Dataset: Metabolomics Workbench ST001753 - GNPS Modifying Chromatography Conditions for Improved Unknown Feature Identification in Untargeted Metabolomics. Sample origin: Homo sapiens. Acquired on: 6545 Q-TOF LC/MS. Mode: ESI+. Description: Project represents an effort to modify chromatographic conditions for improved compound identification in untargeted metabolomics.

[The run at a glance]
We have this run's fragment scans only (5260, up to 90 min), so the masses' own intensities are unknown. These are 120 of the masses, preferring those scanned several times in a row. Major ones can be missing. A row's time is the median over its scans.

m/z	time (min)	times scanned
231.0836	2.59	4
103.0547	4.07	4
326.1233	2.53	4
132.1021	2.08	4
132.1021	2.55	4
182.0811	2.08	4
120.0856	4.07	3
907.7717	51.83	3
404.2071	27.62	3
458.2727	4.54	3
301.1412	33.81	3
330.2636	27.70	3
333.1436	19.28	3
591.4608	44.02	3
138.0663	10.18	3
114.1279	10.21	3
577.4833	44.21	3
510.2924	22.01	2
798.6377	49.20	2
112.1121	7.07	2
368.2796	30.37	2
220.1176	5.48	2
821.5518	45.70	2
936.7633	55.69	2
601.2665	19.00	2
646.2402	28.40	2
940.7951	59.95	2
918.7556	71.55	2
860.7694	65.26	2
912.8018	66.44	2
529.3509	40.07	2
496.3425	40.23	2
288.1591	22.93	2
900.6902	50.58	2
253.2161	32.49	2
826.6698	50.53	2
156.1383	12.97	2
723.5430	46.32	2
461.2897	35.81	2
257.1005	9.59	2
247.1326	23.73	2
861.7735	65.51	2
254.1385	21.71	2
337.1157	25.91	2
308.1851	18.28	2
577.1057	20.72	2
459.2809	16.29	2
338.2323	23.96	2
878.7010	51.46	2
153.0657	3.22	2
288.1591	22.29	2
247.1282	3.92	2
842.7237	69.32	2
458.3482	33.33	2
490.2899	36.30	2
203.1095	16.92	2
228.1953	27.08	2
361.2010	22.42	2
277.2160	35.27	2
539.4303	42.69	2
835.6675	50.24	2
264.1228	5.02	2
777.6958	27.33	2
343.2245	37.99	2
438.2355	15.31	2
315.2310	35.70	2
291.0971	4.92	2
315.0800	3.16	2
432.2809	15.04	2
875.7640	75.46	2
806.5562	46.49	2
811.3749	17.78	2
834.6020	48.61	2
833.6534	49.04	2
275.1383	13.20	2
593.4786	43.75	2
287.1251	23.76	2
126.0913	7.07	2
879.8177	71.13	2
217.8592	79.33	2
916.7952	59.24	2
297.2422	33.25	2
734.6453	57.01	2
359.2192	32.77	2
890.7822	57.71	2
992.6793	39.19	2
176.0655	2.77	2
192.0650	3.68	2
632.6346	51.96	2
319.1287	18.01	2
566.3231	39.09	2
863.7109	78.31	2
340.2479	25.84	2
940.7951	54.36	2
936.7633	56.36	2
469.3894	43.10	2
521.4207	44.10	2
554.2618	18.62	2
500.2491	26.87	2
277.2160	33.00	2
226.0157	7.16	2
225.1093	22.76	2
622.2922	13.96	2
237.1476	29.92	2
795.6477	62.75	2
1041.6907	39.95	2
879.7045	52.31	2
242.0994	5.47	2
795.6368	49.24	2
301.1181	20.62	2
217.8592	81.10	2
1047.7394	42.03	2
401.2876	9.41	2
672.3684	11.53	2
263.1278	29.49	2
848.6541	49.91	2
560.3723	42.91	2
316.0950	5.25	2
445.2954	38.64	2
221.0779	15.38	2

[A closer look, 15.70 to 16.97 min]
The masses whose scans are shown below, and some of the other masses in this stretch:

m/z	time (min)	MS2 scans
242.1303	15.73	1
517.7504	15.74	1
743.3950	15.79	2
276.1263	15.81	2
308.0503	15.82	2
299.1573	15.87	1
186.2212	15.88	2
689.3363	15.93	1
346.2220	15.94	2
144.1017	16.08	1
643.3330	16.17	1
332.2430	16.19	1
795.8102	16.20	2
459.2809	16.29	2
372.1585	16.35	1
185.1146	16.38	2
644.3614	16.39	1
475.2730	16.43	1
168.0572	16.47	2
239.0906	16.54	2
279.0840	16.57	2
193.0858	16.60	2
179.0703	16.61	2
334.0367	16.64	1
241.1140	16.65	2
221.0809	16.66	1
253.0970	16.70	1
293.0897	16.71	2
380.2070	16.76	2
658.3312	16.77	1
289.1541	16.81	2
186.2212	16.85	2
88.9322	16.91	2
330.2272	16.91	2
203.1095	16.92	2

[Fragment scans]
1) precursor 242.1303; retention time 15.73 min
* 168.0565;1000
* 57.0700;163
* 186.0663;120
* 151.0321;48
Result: threo-Dihydrobupropion, CC(NC(C)(C)C)C(O)c1cccc(Cl)c1 or a close isomer (C13H20ClNO, [M+H]+). Likely class: Benzene and substituted derivatives.
Fragment ions:
- m/z 57.0700 C4H9+
- m/z 168.0565 C9H11ClN+ (loss of C4H10O)
Possible structures for C13H20ClNO [M+H]+ (probability):
- threo-Dihydrobupropion, CC(NC(C)(C)C)C(O)c1cccc(Cl)c1 (0.47)
- none of these (0.53)

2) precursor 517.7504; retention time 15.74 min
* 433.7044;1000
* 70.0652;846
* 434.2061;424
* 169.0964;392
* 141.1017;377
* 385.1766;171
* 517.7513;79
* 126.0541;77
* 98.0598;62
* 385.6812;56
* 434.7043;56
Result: Low-mass fragments fit 98.0598 C5H8NO+, 70.0652 C4H8N+. Commonly read as 70.0652 (proline immonium), though other structures fit.

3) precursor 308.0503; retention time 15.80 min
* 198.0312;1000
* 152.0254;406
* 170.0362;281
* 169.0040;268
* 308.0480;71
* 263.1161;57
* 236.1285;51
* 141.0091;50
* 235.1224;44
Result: C15H14ClNO2S, seen as [M+H]+. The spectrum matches Clopidogrel carboxylic acid, O=C(O)C(c1ccccc1Cl)N1CCc2sccc2C1 (MSI level 2). No standard was run, so an isomer is possible.
Fragment ions:
- m/z 141.0091 C7H6ClO+
- m/z 152.0254 C8H7ClN+
- m/z 169.0040 C8H6ClO2+ (piece *C(C(=O)O)c1ccccc1Cl)
- m/z 170.0362 C8H9ClNO+
- m/z 198.0312 C9H9ClNO2+
- m/z 308.0480 precursor

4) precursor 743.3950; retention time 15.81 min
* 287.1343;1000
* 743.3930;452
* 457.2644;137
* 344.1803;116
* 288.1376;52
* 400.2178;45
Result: Ion C32H55N8O12+, likely [M+H]+ of C32H54N8O12; structure open. Likely class: Carboxylic acids and derivatives.
Fragment ions:
- m/z 344.1803 C15H26N3O6+
- m/z 743.3930 precursor

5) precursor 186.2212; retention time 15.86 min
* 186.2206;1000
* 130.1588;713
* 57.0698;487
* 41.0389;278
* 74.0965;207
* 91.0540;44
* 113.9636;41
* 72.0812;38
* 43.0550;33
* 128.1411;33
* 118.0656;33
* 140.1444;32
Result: Ion formula C12H28N+; adduct and structure open. Likely class: Organonitrogen compounds.
Fragment ions:
- m/z 41.0389 C3H5+
- m/z 43.0550 C3H7+
- m/z 57.0698 C4H9+
- m/z 72.0812 C4H10N+
- m/z 74.0965 C4H12N+
- m/z 130.1588 C8H20N+ (loss of C4H8)
- m/z 186.2206 precursor

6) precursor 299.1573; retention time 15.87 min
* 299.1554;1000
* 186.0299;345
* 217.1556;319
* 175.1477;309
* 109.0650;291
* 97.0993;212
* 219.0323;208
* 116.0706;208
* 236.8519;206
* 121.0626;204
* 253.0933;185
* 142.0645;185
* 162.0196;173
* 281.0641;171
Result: Low-mass fragments fit 142.0645 C10H8N+, 116.0706 C5H10NO2+.

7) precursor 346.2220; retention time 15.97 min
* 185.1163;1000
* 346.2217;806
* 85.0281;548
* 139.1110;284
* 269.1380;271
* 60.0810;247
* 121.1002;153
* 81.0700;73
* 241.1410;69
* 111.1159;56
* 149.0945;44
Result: Fragments are those of a acylcarnitine. Mass fits CAR 10:1;O2, C17H31NO6, as [M+H]+. The places of the oxygens and of any double bond are not determined.
Fragment ions:
- m/z 60.0810 C3H10N+
- m/z 81.0700 C6H9+
- m/z 85.0281 C4H5O2+
- m/z 111.1159 C8H15+
- m/z 121.1002 C9H13+
- m/z 139.1110 C9H15O+
- m/z 185.1163 C10H17O3+
- m/z 269.1380 C14H21O5+
- m/z 346.2217 precursor

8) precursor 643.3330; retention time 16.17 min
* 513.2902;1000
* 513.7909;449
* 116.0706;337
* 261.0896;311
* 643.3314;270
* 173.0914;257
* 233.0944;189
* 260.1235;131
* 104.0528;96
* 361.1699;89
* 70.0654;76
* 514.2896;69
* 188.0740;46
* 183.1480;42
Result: Low-mass fragments fit 173.0914 C7H13N2O3+, 116.0706 C5H10NO2+, 70.0654 C4H8N+.

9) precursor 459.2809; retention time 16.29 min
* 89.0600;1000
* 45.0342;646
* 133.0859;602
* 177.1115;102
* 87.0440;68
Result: Ion formula C20H43O11+; adduct and structure open. Likely class: Organooxygen compounds.
Fragment ions:
- m/z 45.0342 C2H5O+
- m/z 87.0440 C4H7O2+
- m/z 89.0600 C4H9O2+
- m/z 133.0859 C6H13O3+
- m/z 177.1115 C8H17O4+

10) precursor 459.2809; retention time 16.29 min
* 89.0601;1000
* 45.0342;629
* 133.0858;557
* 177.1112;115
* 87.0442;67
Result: Ion formula C20H43O11+; adduct and structure open. Likely class: Organooxygen compounds.
Fragment ions:
- m/z 45.0342 C2H5O+
- m/z 87.0442 C4H7O2+
- m/z 89.0601 C4H9O2+
- m/z 133.0858 C6H13O3+
- m/z 177.1112 C8H17O4+

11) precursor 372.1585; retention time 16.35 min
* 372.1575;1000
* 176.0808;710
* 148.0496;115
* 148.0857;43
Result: Tentative formulas, best first: C16H26N3O5S+ 0.48.

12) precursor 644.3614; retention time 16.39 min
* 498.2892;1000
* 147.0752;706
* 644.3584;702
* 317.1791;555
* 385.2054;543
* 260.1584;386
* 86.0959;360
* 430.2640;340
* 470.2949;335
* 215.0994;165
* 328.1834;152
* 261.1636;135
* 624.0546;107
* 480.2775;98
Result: Ion C28H50N7O10+, likely [M+H]+ of C28H49N7O10; structure open.
Fragment ions:
- m/z 86.0959 C5H12N+
- m/z 147.0752 C5H11N2O3+
- m/z 317.1791 C11H23N7O4+•
- m/z 644.3584 precursor

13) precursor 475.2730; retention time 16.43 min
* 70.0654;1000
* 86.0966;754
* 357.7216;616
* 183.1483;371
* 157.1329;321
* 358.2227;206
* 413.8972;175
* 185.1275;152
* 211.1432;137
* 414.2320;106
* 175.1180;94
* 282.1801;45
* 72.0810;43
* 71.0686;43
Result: Low-mass fragments fit 86.0966 C5H12N+, 70.0654 C4H8N+. Commonly read as 86.0966 (leucine or isoleucine immonium), 70.0654 (proline immonium), though other structures fit.

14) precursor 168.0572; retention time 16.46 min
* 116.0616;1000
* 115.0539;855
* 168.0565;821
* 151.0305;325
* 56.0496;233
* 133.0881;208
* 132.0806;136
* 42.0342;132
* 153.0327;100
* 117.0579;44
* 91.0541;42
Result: Ion C9H11ClN+, likely [M+H]+ of C9H10ClN; structure open. Likely class: Benzene and substituted derivatives.
Fragment ions:
- m/z 42.0342 C2H4N+
- m/z 56.0496 C3H6N+
- m/z 91.0541 C7H7+ (loss of C2H4ClN)
- m/z 116.0616 C9H8+•
- m/z 132.0806 C9H10N+ (loss of HCl)
- m/z 151.0305 C9H8Cl+ (loss of NH3)
- m/z 168.0565 precursor

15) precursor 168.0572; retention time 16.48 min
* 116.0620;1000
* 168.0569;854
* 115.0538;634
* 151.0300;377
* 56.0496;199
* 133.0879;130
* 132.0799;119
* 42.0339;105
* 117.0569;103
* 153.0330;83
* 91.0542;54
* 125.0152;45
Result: Ion C9H11ClN+, likely [M+H]+ of C9H10ClN; structure open.
Fragment ions:
- m/z 42.0339 C2H4N+
- m/z 56.0496 C3H6N+
- m/z 91.0542 C7H7+ (loss of C2H4ClN)
- m/z 116.0620 C9H8+•
- m/z 125.0152 C7H6Cl+ (loss of C2H5N)
- m/z 132.0799 C9H10N+ (loss of HCl)
- m/z 151.0300 C9H8Cl+ (loss of NH3)
- m/z 168.0569 precursor

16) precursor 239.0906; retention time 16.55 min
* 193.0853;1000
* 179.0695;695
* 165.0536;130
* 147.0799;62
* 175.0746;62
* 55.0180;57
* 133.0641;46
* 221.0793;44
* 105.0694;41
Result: Ion C12H15O5+, likely [M+H]+ of C12H14O5; structure open.
Fragment ions:
- m/z 55.0180 C3H3O+
- m/z 105.0694 C8H9+
- m/z 133.0641 C9H9O+
- m/z 147.0799 C10H11O+ (loss of C2H4O4)
- m/z 165.0536 C9H9O3+ (loss of C3H6O2)
- m/z 175.0746 C11H11O2+ (loss of CH2O2 + H2O)
- m/z 179.0695 C10H11O3+ (loss of C2H4O2)
- m/z 193.0853 C11H13O3+ (loss of CH2O2)
- m/z 221.0793 C12H13O4+ (loss of H2O)
Possible structures for C12H14O5 [M+H]+ (probability):
- 3-carboxy-4-methyl-5-propylene-2-furanpropanoic acid, CC=Cc1oc(CCC(=O)O)c(C(=O)O)c1C (0.30)
- 3,4-dimethyl-5-carboxyethyl-2-furanacrylic acid, Cc1c(C=CC(=O)O)oc(CCC(=O)O)c1C (0.05)
- none of these (0.65)

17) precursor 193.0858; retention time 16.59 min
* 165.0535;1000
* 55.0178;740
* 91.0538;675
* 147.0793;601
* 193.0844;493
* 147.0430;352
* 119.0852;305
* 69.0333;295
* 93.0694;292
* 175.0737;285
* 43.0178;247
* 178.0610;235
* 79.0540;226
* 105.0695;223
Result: Ion formula C11H13O3+; adduct and structure open. May be an in-source fragment.
Fragment ions:
- m/z 43.0178 C2H3O+
- m/z 55.0178 C3H3O+
- m/z 69.0333 C4H5O+
- m/z 79.0540 C6H7+
- m/z 91.0538 C7H7+
- m/z 93.0694 C7H9+
- m/z 105.0695 C8H9+ (loss of C3H4O3)
- m/z 119.0852 C9H11+ (loss of C2H2O3)
- m/z 147.0430 C9H7O2+ (loss of C2H6O)
- m/z 147.0793 C10H11O+ (loss of CH2O2)
- m/z 165.0535 C9H9O3+ (loss of C2H4)
- m/z 193.0844 precursor

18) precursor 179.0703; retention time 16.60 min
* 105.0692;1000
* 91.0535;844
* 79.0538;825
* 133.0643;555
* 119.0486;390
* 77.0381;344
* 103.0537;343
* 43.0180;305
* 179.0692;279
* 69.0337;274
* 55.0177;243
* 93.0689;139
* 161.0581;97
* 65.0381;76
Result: Ion formula C10H11O3+; adduct and structure open. May be an in-source fragment.
Fragment ions:
- m/z 43.0180 C2H3O+
- m/z 55.0177 C3H3O+
- m/z 65.0381 C5H5+
- m/z 69.0337 C4H5O+
- m/z 77.0381 C6H5+
- m/z 79.0538 C6H7+
- m/z 91.0535 C7H7+ (loss of C3H4O3)
- m/z 93.0689 C7H9+ (loss of C3H2O3)
- m/z 103.0537 C8H7+ (loss of C2H4O3)
- m/z 105.0692 C8H9+ (loss of C2H2O3)
- m/z 119.0486 C8H7O+ (loss of C2H4O2)
- m/z 133.0643 C9H9O+ (loss of CH2O2)
- m/z 179.0692 precursor

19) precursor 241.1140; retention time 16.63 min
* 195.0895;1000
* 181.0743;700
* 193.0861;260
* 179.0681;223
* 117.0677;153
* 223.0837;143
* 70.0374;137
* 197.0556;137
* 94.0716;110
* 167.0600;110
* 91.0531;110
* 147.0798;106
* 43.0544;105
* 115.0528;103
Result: Not annotated.

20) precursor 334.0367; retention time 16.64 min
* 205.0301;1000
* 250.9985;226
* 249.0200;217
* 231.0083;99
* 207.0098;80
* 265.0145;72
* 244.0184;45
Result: Likely iron adduct ion: FeC14H16NO5+.

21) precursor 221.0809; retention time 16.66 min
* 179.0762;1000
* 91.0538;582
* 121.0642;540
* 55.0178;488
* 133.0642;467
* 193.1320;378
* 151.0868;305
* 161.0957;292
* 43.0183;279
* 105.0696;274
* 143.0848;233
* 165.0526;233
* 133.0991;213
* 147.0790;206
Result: Ion formula C12H13O4+; adduct and structure open.
Fragment ions:
- m/z 43.0183 C2H3O+
- m/z 55.0178 C3H3O+
- m/z 91.0538 C7H7+
- m/z 105.0696 C8H9+
- m/z 121.0642 C8H9O+
- m/z 133.0642 C9H9O+ (loss of C3H4O3)
- m/z 143.0848 C11H11+ (loss of CH2O4)

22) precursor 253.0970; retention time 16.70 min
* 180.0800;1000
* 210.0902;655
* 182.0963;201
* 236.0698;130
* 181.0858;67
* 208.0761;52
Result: [M+H]+ of C15H12N2O2; best candidate, uncertain: Oxcarbazepine, NC(=O)N1c2ccccc2CC(=O)c2ccccc21. Likely class: Benzazepines.
Fragment ions:
- m/z 180.0800 C13H10N+ (loss of C2H3NO2)
- m/z 182.0963 C13H12N+ (loss of C2HNO2)
- m/z 208.0761 C14H10NO+ (loss of CH3NO)
- m/z 210.0902 C14H12NO+ (loss of HNCO)
- m/z 236.0698 C15H10NO2+ (loss of NH3)
Possible structures for C15H12N2O2 [M+H]+ (probability):
- Oxcarbazepine, NC(=O)N1c2ccccc2CC(=O)c2ccccc21 (0.60)
- Carbamazepine-10,11-epoxide, NC(=O)N1c2ccccc2C2OC2c2ccccc21 (0.19)
- none of these (0.21)

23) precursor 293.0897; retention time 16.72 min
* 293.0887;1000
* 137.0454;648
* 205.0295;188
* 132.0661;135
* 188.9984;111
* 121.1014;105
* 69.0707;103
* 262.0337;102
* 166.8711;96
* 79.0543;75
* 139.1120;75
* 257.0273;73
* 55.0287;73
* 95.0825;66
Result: Low-mass fragments fit 139.1120 C9H15O+, 137.0454 C5H5N4O+, 79.0543 C6H7+, 55.0287 C2H3N2+.

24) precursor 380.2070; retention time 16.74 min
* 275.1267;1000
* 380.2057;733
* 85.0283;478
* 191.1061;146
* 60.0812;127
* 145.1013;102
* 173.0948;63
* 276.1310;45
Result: Ion C20H30NO6+, likely [M+H]+ of C20H29NO6; structure open. Likely class: Fatty Acyls.
Fragment ions:
- m/z 60.0812 C3H10N+
- m/z 85.0283 C4H5O2+
- m/z 145.1013 C11H13+
- m/z 173.0948 C12H13O+
- m/z 191.1061 C12H15O2+
- m/z 275.1267 C16H19O4+
- m/z 380.2057 precursor
Possible structures for C20H29NO6 [M+H]+ (probability):
- CC(Cc1ccc(C(C)C(=O)O)cc1)C(=O)OC(CC(=O)[O-])C[N+](C)(C)C (in silico) (0.12)
- CC(Cc1ccc(C(C)C(=O)OC(CC(=O)[O-])C[N+](C)(C)C)cc1)C(=O)O (in silico) (0.06)
- none of these (0.82)

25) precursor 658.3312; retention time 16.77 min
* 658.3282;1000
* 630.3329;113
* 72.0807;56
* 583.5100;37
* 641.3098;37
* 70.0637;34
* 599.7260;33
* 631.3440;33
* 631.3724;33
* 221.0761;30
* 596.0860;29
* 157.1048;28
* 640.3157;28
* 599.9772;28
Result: Precursor loses CO to 630.3329. Low-mass fragments fit 72.0807 C4H10N+.

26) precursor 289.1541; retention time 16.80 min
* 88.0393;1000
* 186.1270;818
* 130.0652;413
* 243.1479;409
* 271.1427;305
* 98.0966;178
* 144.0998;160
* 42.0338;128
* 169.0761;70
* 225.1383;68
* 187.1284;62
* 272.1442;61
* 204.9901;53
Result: Ion C16H21N2O3+, likely [M+H]+ of C16H20N2O3; structure open.
Fragment ions:
- m/z 42.0338 C2H4N+
- m/z 88.0393 C3H6NO2+
- m/z 98.0966 C6H12N+
- m/z 130.0652 C9H8N+
- m/z 169.0761 C11H9N2+
- m/z 186.1270 C13H16N+
- m/z 225.1383 C15H17N2+ (loss of CH2O2 + H2O)
- m/z 243.1479 C15H19N2O+ (loss of CH2O2)
- m/z 271.1427 C16H19N2O2+ (loss of H2O)
Possible structures for C16H20N2O3 [M+H]+ (probability):
- CC(C)CC(NCC(=O)c1c[nH]c2ccccc12)C(=O)O (in silico) (0.17)
- none of these (0.83)

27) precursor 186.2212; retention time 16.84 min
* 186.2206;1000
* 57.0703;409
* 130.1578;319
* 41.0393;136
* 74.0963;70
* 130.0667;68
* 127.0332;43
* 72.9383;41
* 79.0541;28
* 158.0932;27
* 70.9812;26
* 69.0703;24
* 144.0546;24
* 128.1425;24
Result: Tentative composition C12H28N+. This spectrum alone may not be enough to confirm it.
Fragment ions:
- m/z 41.0393 C3H5+
- m/z 57.0703 C4H9+
- m/z 69.0703 C5H9+
- m/z 74.0963 C4H12N+
- m/z 128.1425 C8H18N+ (loss of C4H10)
- m/z 130.1578 C8H20N+ (loss of C4H8)
- m/z 186.2206 precursor

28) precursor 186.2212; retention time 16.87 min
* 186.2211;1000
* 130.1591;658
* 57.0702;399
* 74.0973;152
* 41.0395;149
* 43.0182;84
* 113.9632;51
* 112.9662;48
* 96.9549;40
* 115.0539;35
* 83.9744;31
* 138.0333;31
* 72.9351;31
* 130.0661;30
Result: Tentative composition C12H28N+. This spectrum alone may not be enough to confirm it.
Fragment ions:
- m/z 57.0702 C4H9+
- m/z 130.1591 C8H20N+ (loss of C4H8)
- m/z 186.2211 precursor

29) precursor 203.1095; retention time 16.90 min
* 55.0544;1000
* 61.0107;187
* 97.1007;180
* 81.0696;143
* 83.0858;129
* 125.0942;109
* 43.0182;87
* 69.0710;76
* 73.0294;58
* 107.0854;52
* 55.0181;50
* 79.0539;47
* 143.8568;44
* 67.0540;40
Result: Ion formula C10H19O2S+; adduct and structure open.
Fragment ions:
- m/z 43.0182 C2H3O+
- m/z 55.0181 C3H3O+
- m/z 55.0544 C4H7+
- m/z 61.0107 C2H5S+
- m/z 67.0540 C5H7+
- m/z 79.0539 C6H7+
- m/z 81.0696 C6H9+
- m/z 83.0858 C6H11+
- m/z 97.1007 C7H13+
- m/z 107.0854 C8H11+

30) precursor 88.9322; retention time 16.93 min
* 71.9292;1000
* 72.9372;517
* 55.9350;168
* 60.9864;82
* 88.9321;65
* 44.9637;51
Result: Reads as inorganic or metal-containing ion.

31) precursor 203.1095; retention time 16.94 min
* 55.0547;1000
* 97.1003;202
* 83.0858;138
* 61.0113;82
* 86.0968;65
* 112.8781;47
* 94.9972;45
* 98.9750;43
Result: Tentative composition C10H19O2S+.
Fragment ions:
- m/z 55.0547 C4H7+
- m/z 61.0113 C2H5S+
- m/z 83.0858 C6H11+
- m/z 97.1003 C7H13+

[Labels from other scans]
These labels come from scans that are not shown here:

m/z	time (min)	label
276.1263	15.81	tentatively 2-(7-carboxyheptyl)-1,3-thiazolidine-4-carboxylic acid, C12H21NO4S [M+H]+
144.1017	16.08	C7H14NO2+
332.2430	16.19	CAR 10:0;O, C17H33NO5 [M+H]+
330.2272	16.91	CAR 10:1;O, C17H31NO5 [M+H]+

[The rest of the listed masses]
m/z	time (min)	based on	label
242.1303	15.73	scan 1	threo-Dihydrobupropion or an isomer, C13H20ClNO [M+H]+
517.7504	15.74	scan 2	not assigned
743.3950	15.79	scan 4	probably C32H54N8O12 [M+H]+
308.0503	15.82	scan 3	putatively Clopidogrel carboxylic acid, C15H14ClNO2S [M+H]+
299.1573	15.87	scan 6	not assigned
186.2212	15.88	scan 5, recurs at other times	C12H28N+ (perhaps background, or a peak's tail)
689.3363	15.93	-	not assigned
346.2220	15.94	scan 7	CAR 10:1;O2, C17H31NO6 [M+H]+
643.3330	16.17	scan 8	not assigned
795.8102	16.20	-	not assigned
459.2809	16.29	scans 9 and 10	C20H43O11+, in a PEG-type series, so probably a contaminant
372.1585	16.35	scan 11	not assigned
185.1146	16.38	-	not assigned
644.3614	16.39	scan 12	probably C28H49N7O10 [M+H]+
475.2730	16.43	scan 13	not assigned
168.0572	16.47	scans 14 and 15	probably C9H10ClN [M+H]+
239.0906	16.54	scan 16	probably C12H14O5 [M+H]+
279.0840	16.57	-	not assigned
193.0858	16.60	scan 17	C11H13O3+
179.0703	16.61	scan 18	C10H11O3+
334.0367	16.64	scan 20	probably an iron adduct ion
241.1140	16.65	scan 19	not assigned
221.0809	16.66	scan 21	C12H13O4+
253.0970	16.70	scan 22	tentatively Oxcarbazepine, C15H12N2O2 [M+H]+
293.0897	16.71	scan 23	not assigned
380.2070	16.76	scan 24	probably C20H29NO6 [M+H]+
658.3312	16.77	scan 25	not assigned
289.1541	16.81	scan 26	probably C16H20N2O3 [M+H]+
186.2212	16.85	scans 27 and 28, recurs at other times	tentatively C12H28N+ (perhaps background, or a peak's tail)
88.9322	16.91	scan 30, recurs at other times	probably an inorganic or metal-containing ion (perhaps background, or a peak's tail)
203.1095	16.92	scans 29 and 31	C10H19O2S+